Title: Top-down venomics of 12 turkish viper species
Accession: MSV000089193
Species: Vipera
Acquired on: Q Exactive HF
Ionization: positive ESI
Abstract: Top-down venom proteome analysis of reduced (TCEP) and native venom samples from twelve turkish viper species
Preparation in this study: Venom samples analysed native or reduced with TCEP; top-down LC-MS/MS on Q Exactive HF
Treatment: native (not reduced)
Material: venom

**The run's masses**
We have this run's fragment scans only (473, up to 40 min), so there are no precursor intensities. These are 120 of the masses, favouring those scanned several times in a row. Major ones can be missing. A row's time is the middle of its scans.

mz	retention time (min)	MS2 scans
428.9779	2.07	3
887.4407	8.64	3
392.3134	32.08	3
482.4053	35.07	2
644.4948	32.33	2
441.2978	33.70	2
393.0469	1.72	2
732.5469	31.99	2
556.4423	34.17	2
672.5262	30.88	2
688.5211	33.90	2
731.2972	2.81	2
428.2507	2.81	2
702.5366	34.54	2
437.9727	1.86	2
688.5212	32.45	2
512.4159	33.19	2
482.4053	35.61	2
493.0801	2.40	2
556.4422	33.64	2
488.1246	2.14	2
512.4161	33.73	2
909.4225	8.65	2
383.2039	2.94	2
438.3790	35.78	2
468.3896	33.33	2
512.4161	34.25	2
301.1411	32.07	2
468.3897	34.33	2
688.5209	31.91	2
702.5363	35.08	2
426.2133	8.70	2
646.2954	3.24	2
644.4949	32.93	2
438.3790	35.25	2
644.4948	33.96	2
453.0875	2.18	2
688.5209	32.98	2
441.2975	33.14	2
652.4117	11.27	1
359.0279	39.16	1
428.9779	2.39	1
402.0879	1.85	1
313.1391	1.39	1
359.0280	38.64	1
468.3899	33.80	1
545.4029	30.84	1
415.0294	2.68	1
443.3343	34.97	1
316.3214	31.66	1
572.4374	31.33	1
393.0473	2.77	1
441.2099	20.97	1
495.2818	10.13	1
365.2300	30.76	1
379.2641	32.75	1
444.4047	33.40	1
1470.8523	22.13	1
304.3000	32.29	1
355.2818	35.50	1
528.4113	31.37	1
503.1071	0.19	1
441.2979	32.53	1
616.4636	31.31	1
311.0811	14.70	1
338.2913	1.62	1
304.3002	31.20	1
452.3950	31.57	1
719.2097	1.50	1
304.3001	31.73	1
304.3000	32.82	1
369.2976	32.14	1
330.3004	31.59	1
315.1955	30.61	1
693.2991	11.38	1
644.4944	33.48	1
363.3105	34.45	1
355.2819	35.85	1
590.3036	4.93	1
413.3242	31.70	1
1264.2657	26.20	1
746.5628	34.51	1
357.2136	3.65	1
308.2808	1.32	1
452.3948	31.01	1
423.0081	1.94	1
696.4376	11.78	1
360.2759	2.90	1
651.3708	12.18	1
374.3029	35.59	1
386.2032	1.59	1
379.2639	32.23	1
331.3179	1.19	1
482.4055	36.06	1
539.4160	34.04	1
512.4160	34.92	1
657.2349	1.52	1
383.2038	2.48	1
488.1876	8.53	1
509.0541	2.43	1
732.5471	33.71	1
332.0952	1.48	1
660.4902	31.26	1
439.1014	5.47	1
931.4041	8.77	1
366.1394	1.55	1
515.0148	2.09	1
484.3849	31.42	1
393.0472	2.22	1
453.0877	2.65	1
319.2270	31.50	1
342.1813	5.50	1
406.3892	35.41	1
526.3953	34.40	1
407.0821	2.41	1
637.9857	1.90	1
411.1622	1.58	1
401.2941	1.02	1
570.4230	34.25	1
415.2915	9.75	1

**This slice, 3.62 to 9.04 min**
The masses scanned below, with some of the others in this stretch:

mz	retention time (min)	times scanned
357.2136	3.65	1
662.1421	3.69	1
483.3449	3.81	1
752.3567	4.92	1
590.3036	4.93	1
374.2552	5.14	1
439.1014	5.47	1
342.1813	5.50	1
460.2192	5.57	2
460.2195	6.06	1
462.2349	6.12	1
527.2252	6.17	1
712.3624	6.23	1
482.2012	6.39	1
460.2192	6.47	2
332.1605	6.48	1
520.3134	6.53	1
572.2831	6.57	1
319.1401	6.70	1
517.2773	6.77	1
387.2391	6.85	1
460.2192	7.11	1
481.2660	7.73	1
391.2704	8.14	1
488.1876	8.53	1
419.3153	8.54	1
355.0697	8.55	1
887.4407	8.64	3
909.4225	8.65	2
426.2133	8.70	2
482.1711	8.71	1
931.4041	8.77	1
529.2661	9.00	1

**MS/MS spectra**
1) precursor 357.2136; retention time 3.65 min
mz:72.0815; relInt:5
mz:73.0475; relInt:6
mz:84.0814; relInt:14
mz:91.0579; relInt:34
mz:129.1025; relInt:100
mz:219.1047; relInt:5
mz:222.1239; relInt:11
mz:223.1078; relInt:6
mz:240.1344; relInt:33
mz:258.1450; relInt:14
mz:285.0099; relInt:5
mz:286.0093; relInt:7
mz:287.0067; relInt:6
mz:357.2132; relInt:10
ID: Composition C16H29N4O5+; not identified further.
Ranked candidates: Glu-Lys-Val, CC(C)C(NC(=O)C(CCCCN)NC(=O)C(N)CCC(=O)O)C(=O)O as [M+H-H2O]+ (0.17); CC(C)C(NC(=O)C(CCCCN)NC(=O)C1CCC(=O)N1)C(=O)O as [M+H]+ (in silico) (0.11); not listed (0.72)
Annotated peaks: m/z 72.0815 C4H10N+; m/z 84.0814 C5H10N+; m/z 129.1025 C6H13N2O+; m/z 222.1239 C11H16N3O2+; m/z 223.1078 C11H15N2O3+; m/z 240.1344 C11H18N3O3+; m/z 258.1450 C11H20N3O4+; m/z 357.2132 C16H29N4O5+ precursor

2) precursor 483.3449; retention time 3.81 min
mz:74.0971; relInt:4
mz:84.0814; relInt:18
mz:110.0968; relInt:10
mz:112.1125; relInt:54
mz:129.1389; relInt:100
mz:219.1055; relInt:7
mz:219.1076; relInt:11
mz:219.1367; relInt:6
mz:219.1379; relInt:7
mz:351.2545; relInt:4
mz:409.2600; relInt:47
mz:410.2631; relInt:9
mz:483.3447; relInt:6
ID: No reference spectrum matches. No confident formula. Low-mass fragments fit 129.1389 C7H17N2+, 112.1125 C7H14N+, 110.0968 C7H12N+, 84.0814 C5H10N+.

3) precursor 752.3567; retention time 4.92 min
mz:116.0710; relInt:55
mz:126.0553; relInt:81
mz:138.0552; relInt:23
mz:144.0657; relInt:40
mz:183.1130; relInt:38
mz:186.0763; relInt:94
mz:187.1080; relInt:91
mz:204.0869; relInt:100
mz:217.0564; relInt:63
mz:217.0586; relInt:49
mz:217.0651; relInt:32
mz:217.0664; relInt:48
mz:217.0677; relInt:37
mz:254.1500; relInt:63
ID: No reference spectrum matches. No confident formula. Low-mass fragments fit 144.0657 C6H10NO3+, 138.0552 C7H8NO2+, 126.0553 C6H8NO2+, 116.0710 C5H10NO2+.

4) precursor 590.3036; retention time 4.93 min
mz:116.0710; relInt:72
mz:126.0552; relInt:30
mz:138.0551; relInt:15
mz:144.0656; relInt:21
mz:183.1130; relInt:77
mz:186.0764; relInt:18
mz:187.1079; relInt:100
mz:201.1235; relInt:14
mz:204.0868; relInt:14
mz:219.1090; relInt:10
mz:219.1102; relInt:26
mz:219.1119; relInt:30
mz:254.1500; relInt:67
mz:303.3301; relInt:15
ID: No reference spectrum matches. No confident formula. Low-mass fragments fit 144.0656 C6H10NO3+, 138.0551 C7H8NO2+, 126.0552 C6H8NO2+, 116.0710 C5H10NO2+.

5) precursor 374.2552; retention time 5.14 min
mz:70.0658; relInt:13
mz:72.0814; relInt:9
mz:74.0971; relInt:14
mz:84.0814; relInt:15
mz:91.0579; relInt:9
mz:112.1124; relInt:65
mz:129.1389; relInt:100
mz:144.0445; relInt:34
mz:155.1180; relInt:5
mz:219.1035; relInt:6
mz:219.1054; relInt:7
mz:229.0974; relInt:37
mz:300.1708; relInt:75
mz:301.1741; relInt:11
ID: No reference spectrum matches. Candidate ion formulas, none certain: C20H32N5O2+ 0.85. If right, neutral C20H31N5O2, [M+H]+. Assuming C20H32N5O2+: fragments: 300.1708 C17H22N3O2+, 229.0974 C13H13N2O2+, 155.1180 C8H15N2O+, 144.0445 C9H6NO+, 129.1389 C7H17N2+, 112.1124 C7H14N+, 84.0814 C5H10N+, 74.0971 C4H12N+, 72.0814 C4H10N+, 70.0658 C4H8N+.

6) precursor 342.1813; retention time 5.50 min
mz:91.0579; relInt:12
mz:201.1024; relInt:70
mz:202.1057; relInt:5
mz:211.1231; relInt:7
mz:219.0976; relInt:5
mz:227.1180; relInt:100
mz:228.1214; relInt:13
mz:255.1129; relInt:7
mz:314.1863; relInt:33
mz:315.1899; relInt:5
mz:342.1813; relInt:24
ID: Best ion formula, uncertain: C19H24N3O3+.
Annotated peaks: m/z 201.1024 C12H13N2O+; m/z 211.1231 C14H15N2+; m/z 227.1180 C14H15N2O+; m/z 255.1129 C15H15N2O2+; m/z 314.1863 C18H24N3O2+; m/z 342.1813 C19H24N3O3+ precursor

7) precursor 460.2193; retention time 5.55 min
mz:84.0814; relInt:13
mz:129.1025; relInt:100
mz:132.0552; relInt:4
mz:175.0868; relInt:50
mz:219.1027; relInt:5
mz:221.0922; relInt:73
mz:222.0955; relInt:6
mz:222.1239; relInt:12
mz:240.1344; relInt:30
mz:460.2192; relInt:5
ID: Composition C22H30N5O6+; not identified further. Class: Carboxylic acids and derivatives.
Annotated peaks: m/z 84.0814 C5H10N+; m/z 129.1025 C6H13N2O+; m/z 132.0552 C7H6N3+; m/z 175.0868 C10H11N2O+; m/z 219.1027 C13H15O3+; m/z 221.0922 C11H13N2O3+; m/z 222.1239 C11H16N3O2+; m/z 240.1344 C11H18N3O3+; m/z 460.2192 C22H30N5O6+ precursor

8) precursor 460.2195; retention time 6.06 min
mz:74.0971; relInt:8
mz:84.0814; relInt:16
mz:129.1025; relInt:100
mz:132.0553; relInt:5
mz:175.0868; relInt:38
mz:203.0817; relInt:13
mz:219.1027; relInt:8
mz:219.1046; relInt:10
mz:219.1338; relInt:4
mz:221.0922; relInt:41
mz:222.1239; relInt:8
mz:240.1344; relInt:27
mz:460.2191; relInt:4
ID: C22H30N5O6+; most likely C22H29N5O6 as [M+H]+. No structure assigned. Class: Carboxylic acids and derivatives.
Ranked candidates for C22H29N5O6 [M+H]+: NCCCCC(NC(=O)C1CCC(=O)N1)C(=O)NC(Cc1c[nH]c2ccc(O)cc12)C(=O)O (in silico) (0.17); NCCCCC(NC(=O)C1CCC(=O)N1)C(=O)NC(CC1C(=O)Nc2ccccc21)C(=O)O (in silico) (0.03); not listed (0.80)
Annotated peaks: m/z 74.0971 C4H12N+; m/z 84.0814 C5H10N+; m/z 129.1025 C6H13N2O+; m/z 132.0553 C7H6N3+; m/z 175.0868 C10H11N2O+; m/z 203.0817 C11H11N2O2+; m/z 219.1027 C13H15O3+; m/z 219.1046 C16H13N+•; m/z 219.1338 C9H19N2O4+; m/z 221.0922 C11H13N2O3+; m/z 222.1239 C11H16N3O2+; m/z 240.1344 C11H18N3O3+; m/z 460.2191 C22H30N5O6+ precursor

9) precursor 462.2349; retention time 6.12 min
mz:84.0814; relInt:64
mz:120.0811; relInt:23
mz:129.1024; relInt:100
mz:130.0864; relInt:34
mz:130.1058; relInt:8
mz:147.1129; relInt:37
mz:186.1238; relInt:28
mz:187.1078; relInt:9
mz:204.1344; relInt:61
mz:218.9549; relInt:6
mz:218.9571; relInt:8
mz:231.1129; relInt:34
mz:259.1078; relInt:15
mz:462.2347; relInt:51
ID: C22H32N5O6+; most likely C22H31N5O6 as [M+H]+. No structure assigned. Class: Polypeptides.
Ranked candidates for C22H31N5O6 [M+H]+: NCCCCC(NC(=O)CNC(=O)C(Cc1ccccc1)NC(=O)C1CCC(=O)N1)C(=O)O (in silico) (0.12); not listed (0.88)
Annotated peaks: m/z 84.0814 C5H10N+; m/z 120.0811 C8H10N+; m/z 129.1024 C6H13N2O+; m/z 130.0864 C6H12NO2+; m/z 147.1129 C6H15N2O2+; m/z 186.1238 C8H16N3O2+; m/z 187.1078 C8H15N2O3+; m/z 204.1344 C8H18N3O3+; m/z 231.1129 C13H15N2O2+; m/z 259.1078 C14H15N2O3+; m/z 462.2347 C22H32N5O6+ precursor

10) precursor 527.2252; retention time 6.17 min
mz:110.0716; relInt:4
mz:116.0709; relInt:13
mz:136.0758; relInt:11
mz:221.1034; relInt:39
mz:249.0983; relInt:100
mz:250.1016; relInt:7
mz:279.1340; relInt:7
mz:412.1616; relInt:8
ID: C25H31N6O7+; most likely C25H30N6O7 as [M+H]+. No structure assigned.
Ranked candidates for C25H30N6O7 [M+H]+: O=C1CCC(C(=O)NC(Cc2cnc[nH]2)C(=O)NC(Cc2ccc(O)cc2)C(=O)N2CCCC2C(=O)O)N1 (in silico) (0.21); not listed (0.79)
Annotated peaks: m/z 110.0716 C5H8N3+; m/z 116.0709 C5H10NO2+; m/z 136.0758 C8H10NO+; m/z 279.1340 C14H19N2O4+; m/z 412.1616 C20H22N5O5+

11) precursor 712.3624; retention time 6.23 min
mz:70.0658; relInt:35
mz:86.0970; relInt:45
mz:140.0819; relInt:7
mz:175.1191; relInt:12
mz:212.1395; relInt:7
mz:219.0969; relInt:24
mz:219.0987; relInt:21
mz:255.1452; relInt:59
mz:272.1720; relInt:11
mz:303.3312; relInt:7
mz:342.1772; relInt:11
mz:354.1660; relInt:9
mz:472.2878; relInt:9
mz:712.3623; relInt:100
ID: Ion C39H47FN7O5+; neutral C39H46FN7O5, RDBE 20; structure open.
Annotated peaks: m/z 70.0658 C4H8N+; m/z 86.0970 C5H12N+; m/z 140.0819 C6H10N3O+; m/z 175.1191 C6H15N4O2+; m/z 212.1395 C10H18N3O2+; m/z 255.1452 C11H19N4O3+; m/z 272.1720 C11H22N5O3+; m/z 342.1772 C14H24N5O5+; m/z 354.1660 C25H21FN+; m/z 712.3623 C39H47FN7O5+ precursor

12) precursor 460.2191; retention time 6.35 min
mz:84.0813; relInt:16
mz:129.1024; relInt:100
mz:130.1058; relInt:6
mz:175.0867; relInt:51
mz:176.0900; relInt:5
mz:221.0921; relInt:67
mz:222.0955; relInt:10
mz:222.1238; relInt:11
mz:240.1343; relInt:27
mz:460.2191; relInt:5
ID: Composition C22H30N5O6+; not identified further. Class: Carboxylic acids and derivatives.
Annotated peaks: m/z 84.0813 C5H10N+; m/z 129.1024 C6H13N2O+; m/z 175.0867 C10H11N2O+; m/z 221.0921 C11H13N2O3+; m/z 222.1238 C11H16N3O2+; m/z 240.1343 C11H18N3O3+; m/z 460.2191 C22H30N5O6+ precursor

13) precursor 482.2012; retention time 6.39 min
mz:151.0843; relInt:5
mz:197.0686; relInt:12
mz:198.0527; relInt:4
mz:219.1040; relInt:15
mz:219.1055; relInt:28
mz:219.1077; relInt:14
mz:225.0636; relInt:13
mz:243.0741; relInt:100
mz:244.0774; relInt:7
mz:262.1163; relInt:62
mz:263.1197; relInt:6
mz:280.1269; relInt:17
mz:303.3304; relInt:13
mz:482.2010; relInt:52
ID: C22H29N5NaO6+; most likely C22H29N5O6 as [M+Na]+. No structure assigned.
Ranked candidates for C22H29N5O6 [M+Na]+: NCCCCC(NC(=O)C1CCC(=O)N1)C(=O)NC(Cc1c[nH]c2ccc(O)cc12)C(=O)O (in silico) (0.22); not listed (0.78)
Annotated peaks: m/z 151.0843 C6H12N2NaO+; m/z 197.0686 C10H10N2NaO+; m/z 198.0527 C10H9NNaO2+; m/z 219.1040 C16H13N+•; m/z 219.1055 C16H13N+•; m/z 219.1077 C5H16N4NaO4+; m/z 225.0636 C11H10N2NaO2+; m/z 243.0741 C11H12N2NaO3+; m/z 482.2010 C22H29N5NaO6+ precursor

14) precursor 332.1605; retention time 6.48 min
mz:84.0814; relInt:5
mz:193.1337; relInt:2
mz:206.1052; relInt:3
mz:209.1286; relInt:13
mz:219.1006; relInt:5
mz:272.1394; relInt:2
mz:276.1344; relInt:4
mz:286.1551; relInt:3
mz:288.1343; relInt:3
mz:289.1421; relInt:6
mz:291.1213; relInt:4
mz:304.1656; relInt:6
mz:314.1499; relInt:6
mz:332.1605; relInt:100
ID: C17H22N3O4+; most likely C17H21N3O4 as [M+H]+. No structure assigned.
Annotated peaks: m/z 84.0814 C5H10N+; m/z 193.1337 C11H17N2O+; m/z 206.1052 C11H14N2O2+•; m/z 209.1286 C11H17N2O2+; m/z 219.1006 C11H13N3O2+•; m/z 272.1394 C15H18N3O2+; m/z 276.1344 C14H18N3O3+; m/z 286.1551 C16H20N3O2+; m/z 288.1343 C15H18N3O3+; m/z 289.1421 C15H19N3O3+•; m/z 291.1213 C14H17N3O4+•; m/z 304.1656 C16H22N3O3+; m/z 314.1499 C17H20N3O3+; m/z 332.1605 C17H22N3O4+ precursor

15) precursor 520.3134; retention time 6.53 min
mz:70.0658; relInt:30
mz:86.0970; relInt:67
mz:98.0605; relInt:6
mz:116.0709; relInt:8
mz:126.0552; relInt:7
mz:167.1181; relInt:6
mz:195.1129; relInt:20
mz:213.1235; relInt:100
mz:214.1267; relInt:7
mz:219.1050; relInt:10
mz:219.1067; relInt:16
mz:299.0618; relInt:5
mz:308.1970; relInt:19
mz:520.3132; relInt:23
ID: Best ion formula, uncertain: C26H42N5O6+.
Annotated peaks: m/z 70.0658 C4H8N+; m/z 86.0970 C5H12N+; m/z 98.0605 C5H8NO+; m/z 116.0709 C5H10NO2+; m/z 126.0552 C6H8NO2+; m/z 167.1181 C9H15N2O+; m/z 195.1129 C10H15N2O2+; m/z 213.1235 C10H17N2O3+; m/z 308.1970 C16H26N3O3+; m/z 520.3132 C26H42N5O6+ precursor

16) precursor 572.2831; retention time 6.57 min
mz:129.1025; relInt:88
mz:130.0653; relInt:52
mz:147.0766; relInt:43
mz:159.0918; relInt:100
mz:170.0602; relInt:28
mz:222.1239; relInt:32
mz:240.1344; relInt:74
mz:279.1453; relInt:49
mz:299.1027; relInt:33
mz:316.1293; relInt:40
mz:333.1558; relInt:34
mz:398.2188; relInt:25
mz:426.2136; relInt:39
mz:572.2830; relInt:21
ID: C27H38N7O7+; most likely C27H37N7O7 as [M+H]+. No structure assigned.
Annotated peaks: m/z 129.1025 C6H13N2O+; m/z 130.0653 C9H8N+; m/z 147.0766 C5H11N2O3+; m/z 159.0918 C10H11N2+; m/z 170.0602 C11H8NO+; m/z 222.1239 C11H16N3O2+; m/z 240.1344 C11H18N3O3+; m/z 299.1027 C16H15N2O4+; m/z 316.1293 C16H18N3O4+; m/z 333.1558 C16H21N4O4+; m/z 426.2136 C22H28N5O4+; m/z 572.2830 C27H38N7O7+ precursor

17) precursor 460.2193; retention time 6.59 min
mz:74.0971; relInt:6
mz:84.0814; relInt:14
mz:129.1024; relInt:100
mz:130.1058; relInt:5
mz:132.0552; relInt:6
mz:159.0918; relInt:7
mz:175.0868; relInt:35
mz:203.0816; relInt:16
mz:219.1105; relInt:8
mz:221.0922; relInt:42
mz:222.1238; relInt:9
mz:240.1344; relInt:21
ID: C22H30N5O6+; most likely C22H29N5O6 as [M+H]+. No structure assigned. Class: Carboxylic acids and derivatives.
Ranked candidates for C22H29N5O6 [M+H]+: NCCCCC(NC(=O)C1CCC(=O)N1)C(=O)NC(Cc1c[nH]c2ccc(O)cc12)C(=O)O (in silico) (0.17); NCCCCC(NC(=O)C1CCC(=O)N1)C(=O)NC(CC1C(=O)Nc2ccccc21)C(=O)O (in silico) (0.03); not listed (0.80)
Annotated peaks: m/z 74.0971 C4H12N+; m/z 84.0814 C5H10N+; m/z 129.1024 C6H13N2O+; m/z 132.0552 C7H6N3+; m/z 159.0918 C10H11N2+; m/z 175.0868 C10H11N2O+; m/z 203.0816 C11H11N2O2+; m/z 221.0922 C11H13N2O3+; m/z 222.1238 C11H16N3O2+; m/z 240.1344 C11H18N3O3+

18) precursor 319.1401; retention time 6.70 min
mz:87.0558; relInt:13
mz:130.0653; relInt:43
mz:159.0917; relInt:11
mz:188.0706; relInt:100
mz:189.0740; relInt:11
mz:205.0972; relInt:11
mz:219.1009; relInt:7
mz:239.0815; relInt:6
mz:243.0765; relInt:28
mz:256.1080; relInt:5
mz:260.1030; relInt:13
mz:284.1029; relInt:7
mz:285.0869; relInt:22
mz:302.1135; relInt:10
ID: [M+H]+ of C15H18N4O4; probably Asn-Trp, NC(=O)CC(N)C(=O)NC(Cc1c[nH]c2ccccc12)C(=O)O or a near isomer.
Annotated peaks: m/z 87.0558 C3H7N2O+; m/z 130.0653 C9H8N+; m/z 159.0917 C10H11N2+; m/z 188.0706 C11H10NO2+; m/z 205.0972 C11H13N2O2+; m/z 239.0815 C14H11N2O2+; m/z 243.0765 C13H11N2O3+; m/z 256.1080 C14H14N3O2+; m/z 260.1030 C13H14N3O3+; m/z 284.1029 C15H14N3O3+; m/z 302.1135 C15H16N3O4+

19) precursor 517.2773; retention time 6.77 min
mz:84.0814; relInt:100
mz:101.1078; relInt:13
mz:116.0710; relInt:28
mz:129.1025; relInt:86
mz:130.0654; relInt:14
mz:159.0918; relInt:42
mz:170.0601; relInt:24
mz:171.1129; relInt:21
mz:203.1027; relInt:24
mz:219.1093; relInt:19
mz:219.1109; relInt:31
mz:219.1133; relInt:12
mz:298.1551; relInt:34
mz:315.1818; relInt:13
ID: Best ion formula, uncertain: C25H37N6O6+.
Ranked candidates for C25H36N6O6 [M+H]+: NCCCCC(NC(=O)C(N)Cc1c[nH]c2ccccc12)C(=O)NC(CO)C(=O)N1CCCC1C(=O)O (in silico) (0.08); NCCCCC(NC(=O)C(N)CO)C(=O)NC(Cc1c[nH]c2ccccc12)C(=O)N1CCCC1C(=O)O (in silico) (0.03); not listed (0.89)
Annotated peaks: m/z 84.0814 C5H10N+; m/z 101.1078 C5H13N2+; m/z 116.0710 C5H10NO2+; m/z 129.1025 C6H13N2O+; m/z 130.0654 C9H8N+; m/z 159.0918 C10H11N2+; m/z 170.0601 C11H8NO+; m/z 171.1129 C8H15N2O2+; m/z 203.1027 C8H15N2O4+; m/z 219.1093 C7H15N4O4+; m/z 219.1133 C12H15N2O2+; m/z 298.1551 C17H20N3O2+

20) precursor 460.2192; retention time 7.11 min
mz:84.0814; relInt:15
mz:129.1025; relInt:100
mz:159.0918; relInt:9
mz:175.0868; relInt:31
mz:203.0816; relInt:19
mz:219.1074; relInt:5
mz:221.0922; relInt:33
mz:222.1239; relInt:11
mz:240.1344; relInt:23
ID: Composition C22H30N5O6+; not identified further. Class: Carboxylic acids and derivatives.
Annotated peaks: m/z 84.0814 C5H10N+; m/z 129.1025 C6H13N2O+; m/z 159.0918 C10H11N2+; m/z 175.0868 C10H11N2O+; m/z 203.0816 C11H11N2O2+; m/z 221.0922 C11H13N2O3+; m/z 222.1239 C11H16N3O2+; m/z 240.1344 C11H18N3O3+

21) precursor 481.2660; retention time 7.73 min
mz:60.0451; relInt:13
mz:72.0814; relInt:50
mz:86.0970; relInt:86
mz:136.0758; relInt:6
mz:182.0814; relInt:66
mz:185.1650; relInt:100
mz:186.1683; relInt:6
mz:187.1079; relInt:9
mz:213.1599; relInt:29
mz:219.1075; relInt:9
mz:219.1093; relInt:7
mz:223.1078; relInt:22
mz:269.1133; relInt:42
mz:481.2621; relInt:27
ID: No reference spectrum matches. Candidate ion formulas, none certain: C23H37N4O7+ 0.15. Low-mass fragments fit 136.0758 C8H10NO+, 86.0970 C5H12N+, 72.0814 C4H10N+, 60.0451 C2H6NO+.

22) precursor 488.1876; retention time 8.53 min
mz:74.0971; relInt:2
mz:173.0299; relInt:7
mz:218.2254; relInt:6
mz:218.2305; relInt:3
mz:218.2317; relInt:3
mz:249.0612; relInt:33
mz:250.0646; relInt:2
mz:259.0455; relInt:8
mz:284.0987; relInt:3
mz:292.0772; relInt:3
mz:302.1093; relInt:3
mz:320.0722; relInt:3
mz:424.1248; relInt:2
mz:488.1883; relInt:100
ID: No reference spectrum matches. Candidate ion formulas, none certain: C20H30N3O11+ 0.58. If right, neutral C20H29N3O11, [M+H]+. Assuming C20H30N3O11+: assigned product ions: 424.1248 C19H22NO10+, 320.0722 C10H14N3O9+, 302.1093 C9H20NO10+, 292.0772 C9H14N3O8+, 284.0987 C9H18NO9+, 259.0455 C10H11O8+, 249.0612 C9H13O8+, 74.0971 C4H12N+.

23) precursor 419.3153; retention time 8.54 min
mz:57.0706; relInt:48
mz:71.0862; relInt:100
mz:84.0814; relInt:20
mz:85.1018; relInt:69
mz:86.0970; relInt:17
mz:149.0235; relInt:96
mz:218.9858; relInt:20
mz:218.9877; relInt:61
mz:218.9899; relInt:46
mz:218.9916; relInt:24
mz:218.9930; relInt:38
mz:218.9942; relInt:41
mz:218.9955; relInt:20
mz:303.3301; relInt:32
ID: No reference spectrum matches. No confident formula. Low-mass fragments fit 86.0970 C5H12N+, 85.1018 C6H13+, 84.0814 C5H10N+, 71.0862 C5H11+, 57.0706 C4H9+.

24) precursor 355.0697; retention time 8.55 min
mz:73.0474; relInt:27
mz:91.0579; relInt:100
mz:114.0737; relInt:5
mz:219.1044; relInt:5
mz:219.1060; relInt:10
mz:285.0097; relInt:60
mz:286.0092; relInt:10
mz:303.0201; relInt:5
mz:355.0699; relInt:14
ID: Likely siloxane background ion.

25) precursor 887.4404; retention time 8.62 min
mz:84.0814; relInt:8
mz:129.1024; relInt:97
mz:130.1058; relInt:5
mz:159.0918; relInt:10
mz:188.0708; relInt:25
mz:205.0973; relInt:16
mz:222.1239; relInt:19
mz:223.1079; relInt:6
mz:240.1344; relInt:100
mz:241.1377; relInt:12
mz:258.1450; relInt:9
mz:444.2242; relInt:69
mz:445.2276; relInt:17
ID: Composition C44H59N10O10+; not identified further.
Annotated peaks: m/z 84.0814 C5H10N+; m/z 129.1024 C6H13N2O+; m/z 159.0918 C10H11N2+; m/z 188.0708 C11H10NO2+; m/z 205.0973 C11H13N2O2+; m/z 222.1239 C11H16N3O2+; m/z 223.1079 C11H15N2O3+; m/z 240.1344 C11H18N3O3+; m/z 258.1450 C11H20N3O4+

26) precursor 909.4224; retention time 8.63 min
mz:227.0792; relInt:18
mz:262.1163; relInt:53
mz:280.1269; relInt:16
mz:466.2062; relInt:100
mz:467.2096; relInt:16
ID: Composition C44H58N10NaO10+; not identified further.

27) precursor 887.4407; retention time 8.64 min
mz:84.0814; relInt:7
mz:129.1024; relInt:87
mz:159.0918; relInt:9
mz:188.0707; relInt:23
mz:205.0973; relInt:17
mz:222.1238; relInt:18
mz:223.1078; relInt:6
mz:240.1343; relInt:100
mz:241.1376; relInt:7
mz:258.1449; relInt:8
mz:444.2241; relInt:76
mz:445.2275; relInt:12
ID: Composition C44H59N10O10+; not identified further. Class: Carboxylic acids and derivatives.
Annotated peaks: m/z 84.0814 C5H10N+; m/z 129.1024 C6H13N2O+; m/z 159.0918 C10H11N2+; m/z 188.0707 C11H10NO2+; m/z 205.0973 C11H13N2O2+; m/z 222.1238 C11H16N3O2+; m/z 223.1078 C11H15N2O3+; m/z 240.1343 C11H18N3O3+; m/z 258.1449 C11H20N3O4+

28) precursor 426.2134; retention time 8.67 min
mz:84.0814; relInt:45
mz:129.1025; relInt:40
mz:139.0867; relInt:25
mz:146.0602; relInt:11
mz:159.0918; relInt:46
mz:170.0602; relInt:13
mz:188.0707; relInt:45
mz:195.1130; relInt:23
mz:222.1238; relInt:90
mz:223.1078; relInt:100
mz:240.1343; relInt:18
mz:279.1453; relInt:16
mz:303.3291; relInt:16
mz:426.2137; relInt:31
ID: Composition C22H28N5O4+; not identified further.
Annotated peaks: m/z 84.0814 C5H10N+; m/z 129.1025 C6H13N2O+; m/z 139.0867 C7H11N2O+; m/z 146.0602 C9H8NO+; m/z 159.0918 C10H11N2+; m/z 170.0602 C11H8NO+; m/z 188.0707 C11H10NO2+; m/z 195.1130 C10H15N2O2+; m/z 222.1238 C11H16N3O2+; m/z 223.1078 C11H15N2O3+; m/z 240.1343 C11H18N3O3+; m/z 279.1453 C13H19N4O3+; m/z 426.2137 C22H28N5O4+ precursor

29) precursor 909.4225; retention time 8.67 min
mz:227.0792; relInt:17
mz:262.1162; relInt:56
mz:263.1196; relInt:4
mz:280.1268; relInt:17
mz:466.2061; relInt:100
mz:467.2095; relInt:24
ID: Composition C44H58N10NaO10+; not identified further. Class: Carboxylic acids and derivatives.

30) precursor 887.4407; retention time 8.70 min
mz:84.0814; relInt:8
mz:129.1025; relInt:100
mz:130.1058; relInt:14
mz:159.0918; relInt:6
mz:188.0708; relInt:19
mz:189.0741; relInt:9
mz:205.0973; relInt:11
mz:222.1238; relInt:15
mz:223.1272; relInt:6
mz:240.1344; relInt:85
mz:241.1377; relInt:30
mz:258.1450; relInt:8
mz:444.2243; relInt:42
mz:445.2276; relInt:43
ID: Composition C44H59N10O10+; not identified further.
Annotated peaks: m/z 84.0814 C5H10N+; m/z 129.1025 C6H13N2O+; m/z 159.0918 C10H11N2+; m/z 188.0708 C11H10NO2+; m/z 205.0973 C11H13N2O2+; m/z 222.1238 C11H16N3O2+; m/z 240.1344 C11H18N3O3+; m/z 258.1450 C11H20N3O4+

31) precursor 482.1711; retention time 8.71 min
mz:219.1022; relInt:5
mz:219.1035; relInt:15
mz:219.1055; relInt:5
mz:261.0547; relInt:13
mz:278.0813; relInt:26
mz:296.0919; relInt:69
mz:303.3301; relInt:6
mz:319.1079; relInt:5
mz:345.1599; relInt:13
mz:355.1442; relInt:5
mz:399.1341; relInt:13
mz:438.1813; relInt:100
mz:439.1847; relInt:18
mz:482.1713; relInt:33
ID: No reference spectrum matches. Candidate ion formulas, none certain: C28H24N3O5+ 0.59. Assuming C28H24N3O5+: assigned product ions: 438.1813 C27H24N3O3+, 399.1341 C24H19N2O4+, 355.1442 C23H19N2O2+, 345.1599 C22H21N2O2+, 319.1079 C19H15N2O3+, 296.0919 C17H14NO4+, 278.0813 C17H12NO3+, 261.0547 C17H9O3+, 219.1022 C13H15O3+. Losses from the precursor: CO2 to 438.1813.

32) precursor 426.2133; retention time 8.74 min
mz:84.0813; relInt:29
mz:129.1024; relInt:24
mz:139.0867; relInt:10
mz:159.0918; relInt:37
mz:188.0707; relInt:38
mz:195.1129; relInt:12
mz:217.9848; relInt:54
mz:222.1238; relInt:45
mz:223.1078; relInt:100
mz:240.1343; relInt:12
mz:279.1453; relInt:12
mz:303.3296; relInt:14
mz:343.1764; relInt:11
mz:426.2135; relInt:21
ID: [M+H-H2O]+ of C22H29N5O5; a weak lead is NCCCCC(NC(=O)C1CCC(=O)N1)C(=O)NC(Cc1c[nH]c2ccccc12)C(=O)O or something close to it.
Annotated peaks: m/z 84.0813 C5H10N+; m/z 129.1024 C6H13N2O+; m/z 139.0867 C7H11N2O+; m/z 159.0918 C10H11N2+; m/z 188.0707 C11H10NO2+; m/z 195.1129 C10H15N2O2+; m/z 222.1238 C11H16N3O2+; m/z 223.1078 C11H15N2O3+; m/z 240.1343 C11H18N3O3+; m/z 279.1453 C13H19N4O3+; m/z 343.1764 C18H23N4O3+; m/z 426.2135 C22H28N5O4+ precursor

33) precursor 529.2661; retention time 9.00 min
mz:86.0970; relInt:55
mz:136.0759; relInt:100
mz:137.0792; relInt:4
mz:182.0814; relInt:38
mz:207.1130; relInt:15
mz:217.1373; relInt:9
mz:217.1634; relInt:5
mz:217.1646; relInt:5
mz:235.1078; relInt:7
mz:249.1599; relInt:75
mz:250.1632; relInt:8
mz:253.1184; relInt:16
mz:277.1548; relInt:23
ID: C27H37N4O7+; most likely C27H36N4O7 as [M+H]+. No structure assigned.
Annotated peaks: m/z 86.0970 C5H12N+; m/z 136.0759 C8H10NO+; m/z 182.0814 C9H12NO3+; m/z 207.1130 C11H15N2O2+; m/z 235.1078 C12H15N2O3+; m/z 249.1599 C14H21N2O2+; m/z 253.1184 C12H17N2O4+; m/z 277.1548 C15H21N2O3+

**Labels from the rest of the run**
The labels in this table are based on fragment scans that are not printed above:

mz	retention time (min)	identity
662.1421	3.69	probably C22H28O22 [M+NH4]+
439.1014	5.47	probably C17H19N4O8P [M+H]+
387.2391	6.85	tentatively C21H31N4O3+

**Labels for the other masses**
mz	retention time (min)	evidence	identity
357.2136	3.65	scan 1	C16H29N4O5+
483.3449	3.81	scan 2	not assigned
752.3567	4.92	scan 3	not assigned
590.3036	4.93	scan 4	not assigned
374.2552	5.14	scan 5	not assigned
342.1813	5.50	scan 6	tentatively C19H24N3O3+
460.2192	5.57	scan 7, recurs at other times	C22H30N5O6+ (perhaps background, or a peak's tail)
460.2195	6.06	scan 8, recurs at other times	probably C22H29N5O6 [M+H]+ (perhaps background, or a peak's tail)
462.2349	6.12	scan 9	probably C22H31N5O6 [M+H]+
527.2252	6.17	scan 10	probably C25H30N6O7 [M+H]+
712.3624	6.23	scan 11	C39H47FN7O5+
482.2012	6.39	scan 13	probably C22H29N5O6 [M+Na]+
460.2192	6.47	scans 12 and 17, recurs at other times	probably C22H29N5O6 [M+H]+ (perhaps background, or a peak's tail)
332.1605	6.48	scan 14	probably C17H21N3O4 [M+H]+
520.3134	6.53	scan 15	tentatively C26H42N5O6+
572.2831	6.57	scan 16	probably C27H37N7O7 [M+H]+
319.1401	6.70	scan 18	likely Asn-Trp or an isomer, C15H18N4O4 [M+H]+
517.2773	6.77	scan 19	tentatively C25H37N6O6+
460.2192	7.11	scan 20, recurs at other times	C22H30N5O6+ (perhaps background, or a peak's tail)
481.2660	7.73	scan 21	not assigned
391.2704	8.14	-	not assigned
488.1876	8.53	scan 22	not assigned
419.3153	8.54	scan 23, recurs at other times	not assigned (perhaps background, or a peak's tail)
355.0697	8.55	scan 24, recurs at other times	probably a siloxane background ion (perhaps background, or a peak's tail)
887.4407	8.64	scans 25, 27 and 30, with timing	probably [2M+H]+ of the molecule that gives 426.2133 (C22H29N5O5)
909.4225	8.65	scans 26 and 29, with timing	probably [2M+Na]+ of the molecule that gives 426.2133 (C22H29N5O5)
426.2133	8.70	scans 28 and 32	tentatively NCCCCC(NC(=O)C1CCC(=O)N1)C(=O)NC(Cc1c[nH]c2ccccc12)C(=O)O or an isomer, C22H29N5O5 [M+H-H2O]+
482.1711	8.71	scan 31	not assigned
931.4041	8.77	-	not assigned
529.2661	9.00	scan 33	probably C27H36N4O7 [M+H]+

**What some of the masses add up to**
- At 8.70 min, 3 masses probably come from one molecule, tentatively NCCCCC(NC(=O)C1CCC(=O)N1)C(=O)NC(Cc1c[nH]c2ccccc12)C(=O)O or an isomer (C22H29N5O5): 426.2133 [M+H-H2O]+, 887.4407 [2M+H]+ and 909.4225 [2M+Na]+.